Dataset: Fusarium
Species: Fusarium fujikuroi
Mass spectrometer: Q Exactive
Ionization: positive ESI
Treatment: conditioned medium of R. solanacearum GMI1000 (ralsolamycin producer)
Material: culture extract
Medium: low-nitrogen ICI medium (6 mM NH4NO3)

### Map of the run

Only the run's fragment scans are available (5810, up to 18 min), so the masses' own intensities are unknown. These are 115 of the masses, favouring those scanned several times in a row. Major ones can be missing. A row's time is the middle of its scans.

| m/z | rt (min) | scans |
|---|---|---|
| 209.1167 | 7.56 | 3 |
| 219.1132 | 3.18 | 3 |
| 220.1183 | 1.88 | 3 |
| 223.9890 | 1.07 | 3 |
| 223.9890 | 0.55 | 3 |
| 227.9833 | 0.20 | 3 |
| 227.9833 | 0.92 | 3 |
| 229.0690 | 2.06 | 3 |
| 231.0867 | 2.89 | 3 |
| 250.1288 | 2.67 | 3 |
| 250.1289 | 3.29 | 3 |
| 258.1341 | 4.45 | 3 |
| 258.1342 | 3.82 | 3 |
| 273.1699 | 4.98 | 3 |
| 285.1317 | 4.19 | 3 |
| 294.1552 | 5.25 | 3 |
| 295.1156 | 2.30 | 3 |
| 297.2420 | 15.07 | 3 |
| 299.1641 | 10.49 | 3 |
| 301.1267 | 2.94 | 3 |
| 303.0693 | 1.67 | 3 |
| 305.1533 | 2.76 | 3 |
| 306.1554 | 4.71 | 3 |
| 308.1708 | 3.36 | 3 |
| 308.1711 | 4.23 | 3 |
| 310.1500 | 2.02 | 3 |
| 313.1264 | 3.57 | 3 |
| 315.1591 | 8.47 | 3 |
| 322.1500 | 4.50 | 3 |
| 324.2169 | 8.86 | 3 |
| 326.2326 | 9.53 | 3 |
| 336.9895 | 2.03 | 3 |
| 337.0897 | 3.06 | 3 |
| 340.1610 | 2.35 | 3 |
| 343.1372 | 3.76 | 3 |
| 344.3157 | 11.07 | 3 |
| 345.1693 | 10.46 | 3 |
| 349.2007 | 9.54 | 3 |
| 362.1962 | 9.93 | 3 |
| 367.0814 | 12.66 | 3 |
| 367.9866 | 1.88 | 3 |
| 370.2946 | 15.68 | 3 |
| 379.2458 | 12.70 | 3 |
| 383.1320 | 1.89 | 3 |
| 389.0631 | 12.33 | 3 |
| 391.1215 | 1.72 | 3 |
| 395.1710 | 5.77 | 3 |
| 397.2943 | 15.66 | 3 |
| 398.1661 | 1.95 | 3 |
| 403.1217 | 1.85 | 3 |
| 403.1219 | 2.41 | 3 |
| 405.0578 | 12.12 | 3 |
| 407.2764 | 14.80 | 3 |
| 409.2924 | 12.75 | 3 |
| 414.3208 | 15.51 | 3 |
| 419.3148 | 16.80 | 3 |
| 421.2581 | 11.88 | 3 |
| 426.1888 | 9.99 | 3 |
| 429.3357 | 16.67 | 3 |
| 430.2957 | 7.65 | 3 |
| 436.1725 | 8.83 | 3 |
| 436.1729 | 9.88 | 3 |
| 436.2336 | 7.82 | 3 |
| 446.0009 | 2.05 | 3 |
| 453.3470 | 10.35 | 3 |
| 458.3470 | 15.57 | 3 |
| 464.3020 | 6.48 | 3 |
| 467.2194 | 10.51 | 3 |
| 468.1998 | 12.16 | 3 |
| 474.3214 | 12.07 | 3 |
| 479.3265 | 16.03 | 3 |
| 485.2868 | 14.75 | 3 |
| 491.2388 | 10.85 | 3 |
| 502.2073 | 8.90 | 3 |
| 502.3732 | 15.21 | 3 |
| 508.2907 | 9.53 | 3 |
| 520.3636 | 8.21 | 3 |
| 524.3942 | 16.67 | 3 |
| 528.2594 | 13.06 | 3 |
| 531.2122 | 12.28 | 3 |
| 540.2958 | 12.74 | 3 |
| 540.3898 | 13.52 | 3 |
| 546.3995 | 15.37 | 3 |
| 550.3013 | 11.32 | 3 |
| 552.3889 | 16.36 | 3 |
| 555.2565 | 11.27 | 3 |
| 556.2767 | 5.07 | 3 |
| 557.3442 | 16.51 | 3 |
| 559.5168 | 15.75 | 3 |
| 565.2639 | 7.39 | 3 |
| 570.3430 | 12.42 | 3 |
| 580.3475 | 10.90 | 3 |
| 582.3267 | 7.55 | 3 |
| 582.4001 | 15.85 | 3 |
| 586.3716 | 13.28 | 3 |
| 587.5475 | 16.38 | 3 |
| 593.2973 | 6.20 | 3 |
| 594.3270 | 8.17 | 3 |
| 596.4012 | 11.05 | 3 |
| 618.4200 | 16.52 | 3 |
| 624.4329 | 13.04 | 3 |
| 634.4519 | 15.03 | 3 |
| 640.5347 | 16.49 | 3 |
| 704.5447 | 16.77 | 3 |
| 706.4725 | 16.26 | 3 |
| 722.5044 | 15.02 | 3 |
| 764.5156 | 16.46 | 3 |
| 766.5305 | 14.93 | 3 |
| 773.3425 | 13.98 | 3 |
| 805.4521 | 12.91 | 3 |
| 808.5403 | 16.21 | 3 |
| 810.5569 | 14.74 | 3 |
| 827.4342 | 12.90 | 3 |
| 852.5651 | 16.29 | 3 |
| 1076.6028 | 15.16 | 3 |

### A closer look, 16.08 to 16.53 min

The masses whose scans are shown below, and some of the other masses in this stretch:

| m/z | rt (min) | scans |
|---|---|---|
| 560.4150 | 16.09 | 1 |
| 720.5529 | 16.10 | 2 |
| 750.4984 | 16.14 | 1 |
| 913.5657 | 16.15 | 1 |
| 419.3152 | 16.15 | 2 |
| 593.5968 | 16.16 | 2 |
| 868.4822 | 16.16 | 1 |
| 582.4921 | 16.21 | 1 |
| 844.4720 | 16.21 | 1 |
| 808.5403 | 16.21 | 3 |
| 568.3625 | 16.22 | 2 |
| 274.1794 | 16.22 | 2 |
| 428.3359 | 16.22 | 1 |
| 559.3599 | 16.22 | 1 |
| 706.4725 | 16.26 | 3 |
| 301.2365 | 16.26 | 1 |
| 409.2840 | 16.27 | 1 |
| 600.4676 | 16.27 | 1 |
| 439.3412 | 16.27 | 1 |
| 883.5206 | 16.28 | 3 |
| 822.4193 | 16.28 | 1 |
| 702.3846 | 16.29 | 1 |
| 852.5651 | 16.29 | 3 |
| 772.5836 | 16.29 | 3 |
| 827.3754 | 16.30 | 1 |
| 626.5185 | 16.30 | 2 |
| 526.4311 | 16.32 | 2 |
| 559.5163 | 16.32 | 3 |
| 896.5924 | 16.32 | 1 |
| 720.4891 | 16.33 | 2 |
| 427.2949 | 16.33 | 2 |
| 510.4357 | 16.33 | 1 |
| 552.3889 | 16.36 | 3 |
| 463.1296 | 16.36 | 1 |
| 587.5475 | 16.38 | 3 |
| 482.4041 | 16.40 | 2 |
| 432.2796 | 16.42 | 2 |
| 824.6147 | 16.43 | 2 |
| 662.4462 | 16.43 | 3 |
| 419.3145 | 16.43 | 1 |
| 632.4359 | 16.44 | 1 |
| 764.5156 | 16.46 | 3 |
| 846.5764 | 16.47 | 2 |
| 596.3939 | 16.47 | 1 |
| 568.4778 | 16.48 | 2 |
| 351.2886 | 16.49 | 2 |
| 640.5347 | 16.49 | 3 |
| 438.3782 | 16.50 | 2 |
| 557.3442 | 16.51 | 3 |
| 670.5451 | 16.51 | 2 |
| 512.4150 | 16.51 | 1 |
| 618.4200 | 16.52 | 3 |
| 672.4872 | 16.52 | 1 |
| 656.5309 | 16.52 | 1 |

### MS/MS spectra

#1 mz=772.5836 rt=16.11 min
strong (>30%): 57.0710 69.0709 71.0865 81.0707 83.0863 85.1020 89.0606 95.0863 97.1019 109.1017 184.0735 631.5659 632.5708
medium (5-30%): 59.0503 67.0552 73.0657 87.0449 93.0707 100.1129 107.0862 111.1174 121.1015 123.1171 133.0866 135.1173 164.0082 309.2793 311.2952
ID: The ion is C43H83NO8P+.

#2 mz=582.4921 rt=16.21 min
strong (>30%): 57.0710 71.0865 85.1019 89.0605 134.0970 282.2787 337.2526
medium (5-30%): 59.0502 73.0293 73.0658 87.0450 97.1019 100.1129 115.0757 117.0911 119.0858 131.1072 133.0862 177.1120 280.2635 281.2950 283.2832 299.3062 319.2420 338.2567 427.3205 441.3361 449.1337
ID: Best ion formula, uncertain: C31H68NO8+.

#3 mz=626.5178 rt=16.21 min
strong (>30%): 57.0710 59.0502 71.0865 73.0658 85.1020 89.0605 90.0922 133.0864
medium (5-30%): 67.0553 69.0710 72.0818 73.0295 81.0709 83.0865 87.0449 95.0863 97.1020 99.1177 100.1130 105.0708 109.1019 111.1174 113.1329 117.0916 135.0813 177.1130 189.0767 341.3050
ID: The ion is C33H72NO9+. Likely class: Organooxygen compounds.

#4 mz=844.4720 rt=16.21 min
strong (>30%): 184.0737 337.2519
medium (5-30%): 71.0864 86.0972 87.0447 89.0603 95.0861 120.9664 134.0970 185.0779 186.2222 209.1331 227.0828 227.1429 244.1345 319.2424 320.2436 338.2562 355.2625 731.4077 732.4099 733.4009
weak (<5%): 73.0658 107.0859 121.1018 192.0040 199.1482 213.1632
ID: Small ions: 134.0970 C9H12N+, 89.0603 C4H9O2+, 87.0447 C4H7O2+, 86.0972 C5H12N+, 71.0864 C5H11+. No confident formula. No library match.

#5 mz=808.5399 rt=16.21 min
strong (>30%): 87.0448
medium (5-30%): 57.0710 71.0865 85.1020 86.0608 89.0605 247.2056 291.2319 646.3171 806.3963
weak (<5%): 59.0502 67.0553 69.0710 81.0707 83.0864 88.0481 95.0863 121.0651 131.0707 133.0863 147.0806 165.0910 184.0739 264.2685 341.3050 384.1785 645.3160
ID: Best ion formula, uncertain: C41H78NO14+.
Candidates for C41H74O14 [M+NH4]+, with the chance of each: CCCCCCCCCc1ccc(OCCOCCOCCOCCOCCOCCOCCOCCOCCOCCOCCOCCOC(C)=O)cc1: 0.43; not listed: 0.57

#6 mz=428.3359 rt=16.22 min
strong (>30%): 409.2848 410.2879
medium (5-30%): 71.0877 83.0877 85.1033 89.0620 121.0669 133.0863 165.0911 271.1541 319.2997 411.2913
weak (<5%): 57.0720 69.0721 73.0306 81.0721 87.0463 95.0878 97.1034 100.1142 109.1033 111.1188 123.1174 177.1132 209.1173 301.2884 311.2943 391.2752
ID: The ion is C24H46NO5+. A better scan would help confirm this. Much of the strong signal is not assigned to this ion.

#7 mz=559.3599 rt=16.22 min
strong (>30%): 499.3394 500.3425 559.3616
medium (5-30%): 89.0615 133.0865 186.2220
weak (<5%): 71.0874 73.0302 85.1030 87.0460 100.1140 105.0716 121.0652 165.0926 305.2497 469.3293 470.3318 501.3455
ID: Precursor loses C2H4O2 to 499.3394. Likely formula C31H52O7 ([M+Na]+, ion C31H52NaO7+).

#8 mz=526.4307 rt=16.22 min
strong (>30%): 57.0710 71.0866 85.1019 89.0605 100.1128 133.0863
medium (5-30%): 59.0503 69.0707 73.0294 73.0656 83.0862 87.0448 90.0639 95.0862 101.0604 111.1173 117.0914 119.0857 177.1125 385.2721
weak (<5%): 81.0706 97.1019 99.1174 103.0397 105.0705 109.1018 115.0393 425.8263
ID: Best ion formula, uncertain: C27H60NO8+.

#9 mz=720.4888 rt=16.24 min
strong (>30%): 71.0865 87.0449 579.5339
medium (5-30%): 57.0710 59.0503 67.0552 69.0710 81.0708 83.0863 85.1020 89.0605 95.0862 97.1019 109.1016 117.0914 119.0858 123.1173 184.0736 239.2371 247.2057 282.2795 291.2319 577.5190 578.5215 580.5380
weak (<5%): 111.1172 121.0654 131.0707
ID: Likely formula C37H66O12 ([M+NH4]+, ion C37H70NO12+).
Candidates for C37H66O12 [M+NH4]+, with the chance of each: CCCCCCCCCc1ccc(OCCOCCOCCOCCOCCOCCOCCOCCOCCOCCOC(C)=O)cc1: 0.14; CCCCCCCCCc1ccc(OCCOCCOCCOCCOCCOCCOCCOCCOCCOCCC(=O)OC)cc1: 0.12; not listed: 0.74

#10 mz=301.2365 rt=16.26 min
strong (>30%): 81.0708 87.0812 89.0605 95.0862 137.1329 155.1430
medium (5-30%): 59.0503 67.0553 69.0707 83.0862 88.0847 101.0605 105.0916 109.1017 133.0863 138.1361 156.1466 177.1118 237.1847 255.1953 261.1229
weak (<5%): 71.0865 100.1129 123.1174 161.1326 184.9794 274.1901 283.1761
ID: Best ion formula, uncertain: C17H33O4+.

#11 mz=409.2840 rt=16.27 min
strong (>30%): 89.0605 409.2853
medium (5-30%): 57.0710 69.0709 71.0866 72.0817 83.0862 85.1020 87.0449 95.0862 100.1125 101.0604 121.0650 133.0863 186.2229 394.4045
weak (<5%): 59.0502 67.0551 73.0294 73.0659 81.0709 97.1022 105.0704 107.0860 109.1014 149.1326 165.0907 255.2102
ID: Small ions: 100.1125 C6H14N+, 89.0605 C4H9O2+, 85.1020 C6H13+, 71.0866 C5H11+, 69.0709 C5H9+. No confident formula. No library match.

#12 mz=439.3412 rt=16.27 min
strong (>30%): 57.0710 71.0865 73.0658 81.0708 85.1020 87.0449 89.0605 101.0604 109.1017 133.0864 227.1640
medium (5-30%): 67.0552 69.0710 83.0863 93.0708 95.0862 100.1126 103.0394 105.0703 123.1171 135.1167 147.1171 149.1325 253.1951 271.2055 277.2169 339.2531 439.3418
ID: Best ion formula, uncertain: C26H47O5+.

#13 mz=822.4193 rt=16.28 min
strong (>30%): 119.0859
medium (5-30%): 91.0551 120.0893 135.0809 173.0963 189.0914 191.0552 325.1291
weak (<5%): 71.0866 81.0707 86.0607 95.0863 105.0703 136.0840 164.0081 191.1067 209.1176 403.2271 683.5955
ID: Small ions: 119.0859 C9H11+, 91.0551 C7H7+. No confident formula. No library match.

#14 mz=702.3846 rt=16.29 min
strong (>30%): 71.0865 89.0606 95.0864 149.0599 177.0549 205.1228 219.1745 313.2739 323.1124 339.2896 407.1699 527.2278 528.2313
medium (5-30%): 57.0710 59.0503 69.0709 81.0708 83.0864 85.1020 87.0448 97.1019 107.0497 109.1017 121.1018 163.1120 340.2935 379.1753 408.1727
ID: Likely formula C38H52O11 ([M+NH4]+, ion C38H56NO11+).

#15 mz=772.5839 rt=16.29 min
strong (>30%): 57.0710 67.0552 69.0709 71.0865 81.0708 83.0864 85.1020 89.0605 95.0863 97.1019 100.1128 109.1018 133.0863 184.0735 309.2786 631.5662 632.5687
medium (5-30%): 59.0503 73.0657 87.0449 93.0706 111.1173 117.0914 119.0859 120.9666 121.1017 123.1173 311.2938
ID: The ion is C43H83NO8P+.

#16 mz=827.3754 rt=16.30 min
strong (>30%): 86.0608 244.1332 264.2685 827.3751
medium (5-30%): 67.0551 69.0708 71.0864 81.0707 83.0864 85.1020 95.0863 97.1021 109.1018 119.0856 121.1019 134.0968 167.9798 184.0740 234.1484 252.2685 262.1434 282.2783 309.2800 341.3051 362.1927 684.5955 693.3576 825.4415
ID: Small ions: 134.0968 C9H12N+, 95.0863 C7H11+, 86.0608 C4H8NO+, 81.0707 C6H9+, 71.0864 C5H11+. No confident formula. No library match.

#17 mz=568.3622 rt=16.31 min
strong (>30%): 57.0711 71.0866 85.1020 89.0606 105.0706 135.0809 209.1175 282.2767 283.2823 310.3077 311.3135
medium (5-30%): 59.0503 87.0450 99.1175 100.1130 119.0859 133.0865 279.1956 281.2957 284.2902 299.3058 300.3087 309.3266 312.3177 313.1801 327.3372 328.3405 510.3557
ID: Best ion formula, uncertain: C34H50NO6+. A better scan would help confirm this.

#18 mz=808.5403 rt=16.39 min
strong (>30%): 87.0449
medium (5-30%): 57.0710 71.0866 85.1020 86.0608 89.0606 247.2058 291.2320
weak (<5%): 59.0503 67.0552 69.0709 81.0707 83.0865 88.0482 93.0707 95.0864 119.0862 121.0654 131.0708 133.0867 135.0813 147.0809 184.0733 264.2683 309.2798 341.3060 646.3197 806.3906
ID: Best ion formula, uncertain: C41H78NO14+.
Candidates for C41H74O14 [M+NH4]+, with the chance of each: CCCCCCCCCc1ccc(OCCOCCOCCOCCOCCOCCOCCOCCOCCOCCOCCOCCOC(C)=O)cc1: 0.43; not listed: 0.57

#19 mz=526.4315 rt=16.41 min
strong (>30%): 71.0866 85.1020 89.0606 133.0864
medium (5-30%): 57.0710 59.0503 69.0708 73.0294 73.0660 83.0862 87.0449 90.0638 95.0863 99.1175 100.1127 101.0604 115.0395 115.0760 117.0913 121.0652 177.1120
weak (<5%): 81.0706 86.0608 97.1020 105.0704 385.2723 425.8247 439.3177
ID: Likely formula C27H56O8 ([M+NH4]+, ion C27H60NO8+).
Candidates for C27H56O8 [M+NH4]+, with the chance of each: CCCCCCCCCCCCCOCCOCCOCCOCCOCCOCCOCCO: 0.26; CC(C)CCCCCCCCCCOCCOCCOCCOCCOCCOCCOCCO: 0.10; not listed: 0.64

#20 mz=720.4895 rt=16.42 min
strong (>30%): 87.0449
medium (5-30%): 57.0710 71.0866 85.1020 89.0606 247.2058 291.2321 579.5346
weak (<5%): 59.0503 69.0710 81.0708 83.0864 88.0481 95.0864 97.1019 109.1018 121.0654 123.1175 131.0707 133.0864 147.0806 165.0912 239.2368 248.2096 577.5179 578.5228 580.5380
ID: Likely formula C37H66O12 ([M+NH4]+, ion C37H70NO12+).
Candidates for C37H66O12 [M+NH4]+, with the chance of each: CCCCCCCCCc1ccc(OCCOCCOCCOCCOCCOCCOCCOCCOCCOCCOC(C)=O)cc1: 0.14; CCCCCCCCCc1ccc(OCCOCCOCCOCCOCCOCCOCCOCCOCCOCCC(=O)OC)cc1: 0.12; not listed: 0.74

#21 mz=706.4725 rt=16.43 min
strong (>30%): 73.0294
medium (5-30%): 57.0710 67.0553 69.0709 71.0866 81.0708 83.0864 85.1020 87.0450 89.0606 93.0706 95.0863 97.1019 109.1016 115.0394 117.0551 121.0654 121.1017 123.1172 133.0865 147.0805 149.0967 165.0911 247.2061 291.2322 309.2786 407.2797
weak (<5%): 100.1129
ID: Likely formula C36H64O12 ([M+NH4]+, ion C36H68NO12+).
Candidates for C36H64O12 [M+NH4]+, with the chance of each: CCCCCCCCCc1ccc(OCCOCCOCCOCCOCCOCCOCCOCCOCCOCCOC=O)cc1 (in silico): 0.15; CCCCCCCCCc1ccc(OCCOCCOCCOCCOCCOCCOCCOCCOCCOCC(=O)OC)cc1: 0.08; CCCCCCCCCc1ccc(OCCOCCOCCOCCOCCOCCOCCOCCOCCOCCC(=O)O)cc1: 0.07; not listed: 0.70

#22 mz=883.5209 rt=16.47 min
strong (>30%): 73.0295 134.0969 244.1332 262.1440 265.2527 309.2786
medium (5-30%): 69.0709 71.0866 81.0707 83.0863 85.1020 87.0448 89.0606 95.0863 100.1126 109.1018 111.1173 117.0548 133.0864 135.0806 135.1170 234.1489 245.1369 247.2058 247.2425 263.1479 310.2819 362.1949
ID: Small ions: 134.0969 C9H12N+, 100.1126 C6H14N+, 89.0606 C4H9O2+, 73.0295 C3H5O2+, 71.0866 C5H11+. No confident formula. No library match.

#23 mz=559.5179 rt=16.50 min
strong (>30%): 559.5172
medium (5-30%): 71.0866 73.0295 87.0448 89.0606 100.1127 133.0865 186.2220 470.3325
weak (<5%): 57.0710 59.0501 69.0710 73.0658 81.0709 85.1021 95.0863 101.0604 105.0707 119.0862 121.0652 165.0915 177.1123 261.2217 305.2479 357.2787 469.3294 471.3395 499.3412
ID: Small ions: 133.0865 C6H13O3+, 100.1127 C6H14N+, 89.0606 C4H9O2+, 73.0295 C3H5O2+, 71.0866 C5H11+. No confident formula. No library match.

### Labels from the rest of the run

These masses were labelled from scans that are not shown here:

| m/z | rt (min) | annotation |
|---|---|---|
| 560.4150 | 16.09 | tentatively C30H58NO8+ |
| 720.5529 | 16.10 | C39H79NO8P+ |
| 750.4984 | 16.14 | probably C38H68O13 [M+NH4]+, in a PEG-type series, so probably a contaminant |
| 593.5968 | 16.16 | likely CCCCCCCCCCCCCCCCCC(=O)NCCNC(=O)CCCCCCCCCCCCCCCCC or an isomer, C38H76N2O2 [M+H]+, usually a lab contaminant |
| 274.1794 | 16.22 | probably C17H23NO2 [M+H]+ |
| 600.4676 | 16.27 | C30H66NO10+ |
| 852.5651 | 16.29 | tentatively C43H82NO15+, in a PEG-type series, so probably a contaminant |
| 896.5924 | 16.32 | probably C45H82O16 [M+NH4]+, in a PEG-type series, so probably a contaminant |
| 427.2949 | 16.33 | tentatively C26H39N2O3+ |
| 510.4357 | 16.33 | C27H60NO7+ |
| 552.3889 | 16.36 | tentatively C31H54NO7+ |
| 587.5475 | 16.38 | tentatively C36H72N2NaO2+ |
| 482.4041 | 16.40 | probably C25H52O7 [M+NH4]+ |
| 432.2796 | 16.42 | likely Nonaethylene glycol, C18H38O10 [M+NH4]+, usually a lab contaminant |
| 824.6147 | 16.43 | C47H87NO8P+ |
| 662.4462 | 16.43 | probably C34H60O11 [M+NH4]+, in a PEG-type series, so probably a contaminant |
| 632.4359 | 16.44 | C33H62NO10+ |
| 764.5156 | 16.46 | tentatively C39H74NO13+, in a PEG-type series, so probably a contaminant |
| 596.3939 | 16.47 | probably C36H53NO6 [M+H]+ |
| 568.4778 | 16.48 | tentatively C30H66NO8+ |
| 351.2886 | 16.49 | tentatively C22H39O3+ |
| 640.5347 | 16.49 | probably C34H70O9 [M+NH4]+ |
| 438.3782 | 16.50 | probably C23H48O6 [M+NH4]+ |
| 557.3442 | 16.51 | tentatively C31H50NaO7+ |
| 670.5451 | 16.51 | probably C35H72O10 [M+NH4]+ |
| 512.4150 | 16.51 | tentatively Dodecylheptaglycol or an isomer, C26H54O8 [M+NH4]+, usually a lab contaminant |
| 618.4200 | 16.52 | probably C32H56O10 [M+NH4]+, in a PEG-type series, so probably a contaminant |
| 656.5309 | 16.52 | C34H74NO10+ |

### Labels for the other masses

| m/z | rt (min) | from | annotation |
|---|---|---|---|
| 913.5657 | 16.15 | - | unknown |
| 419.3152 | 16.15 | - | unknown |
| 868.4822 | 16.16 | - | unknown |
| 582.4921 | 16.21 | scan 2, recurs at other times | tentatively C31H68NO8+ (perhaps background, or a peak's tail) |
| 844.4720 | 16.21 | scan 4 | unknown |
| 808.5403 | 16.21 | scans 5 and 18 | tentatively C41H78NO14+, in a PEG-type series, so probably a contaminant |
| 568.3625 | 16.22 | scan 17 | tentatively C34H50NO6+ |
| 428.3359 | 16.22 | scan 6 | probably C24H46NO5+ (the spectrum may be mixed) |
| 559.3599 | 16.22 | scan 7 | probably C31H52O7 [M+Na]+ |
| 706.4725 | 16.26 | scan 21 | probably C36H64O12 [M+NH4]+, in a PEG-type series, so probably a contaminant |
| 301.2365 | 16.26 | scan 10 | tentatively C17H33O4+ |
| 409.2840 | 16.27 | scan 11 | unknown |
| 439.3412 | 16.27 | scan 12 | tentatively C26H47O5+ |
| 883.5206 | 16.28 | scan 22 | unknown |
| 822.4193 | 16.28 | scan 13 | unknown |
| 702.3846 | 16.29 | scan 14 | probably C38H52O11 [M+NH4]+ |
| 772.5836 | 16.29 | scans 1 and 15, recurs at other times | C43H83NO8P+ (perhaps background, or a peak's tail) |
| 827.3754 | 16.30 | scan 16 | unknown |
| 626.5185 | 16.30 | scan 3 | C33H72NO9+ |
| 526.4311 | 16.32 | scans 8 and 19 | probably C27H56O8 [M+NH4]+ |
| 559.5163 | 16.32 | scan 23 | unknown |
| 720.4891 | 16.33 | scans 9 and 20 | probably C37H66O12 [M+NH4]+, in a PEG-type series, so probably a contaminant |
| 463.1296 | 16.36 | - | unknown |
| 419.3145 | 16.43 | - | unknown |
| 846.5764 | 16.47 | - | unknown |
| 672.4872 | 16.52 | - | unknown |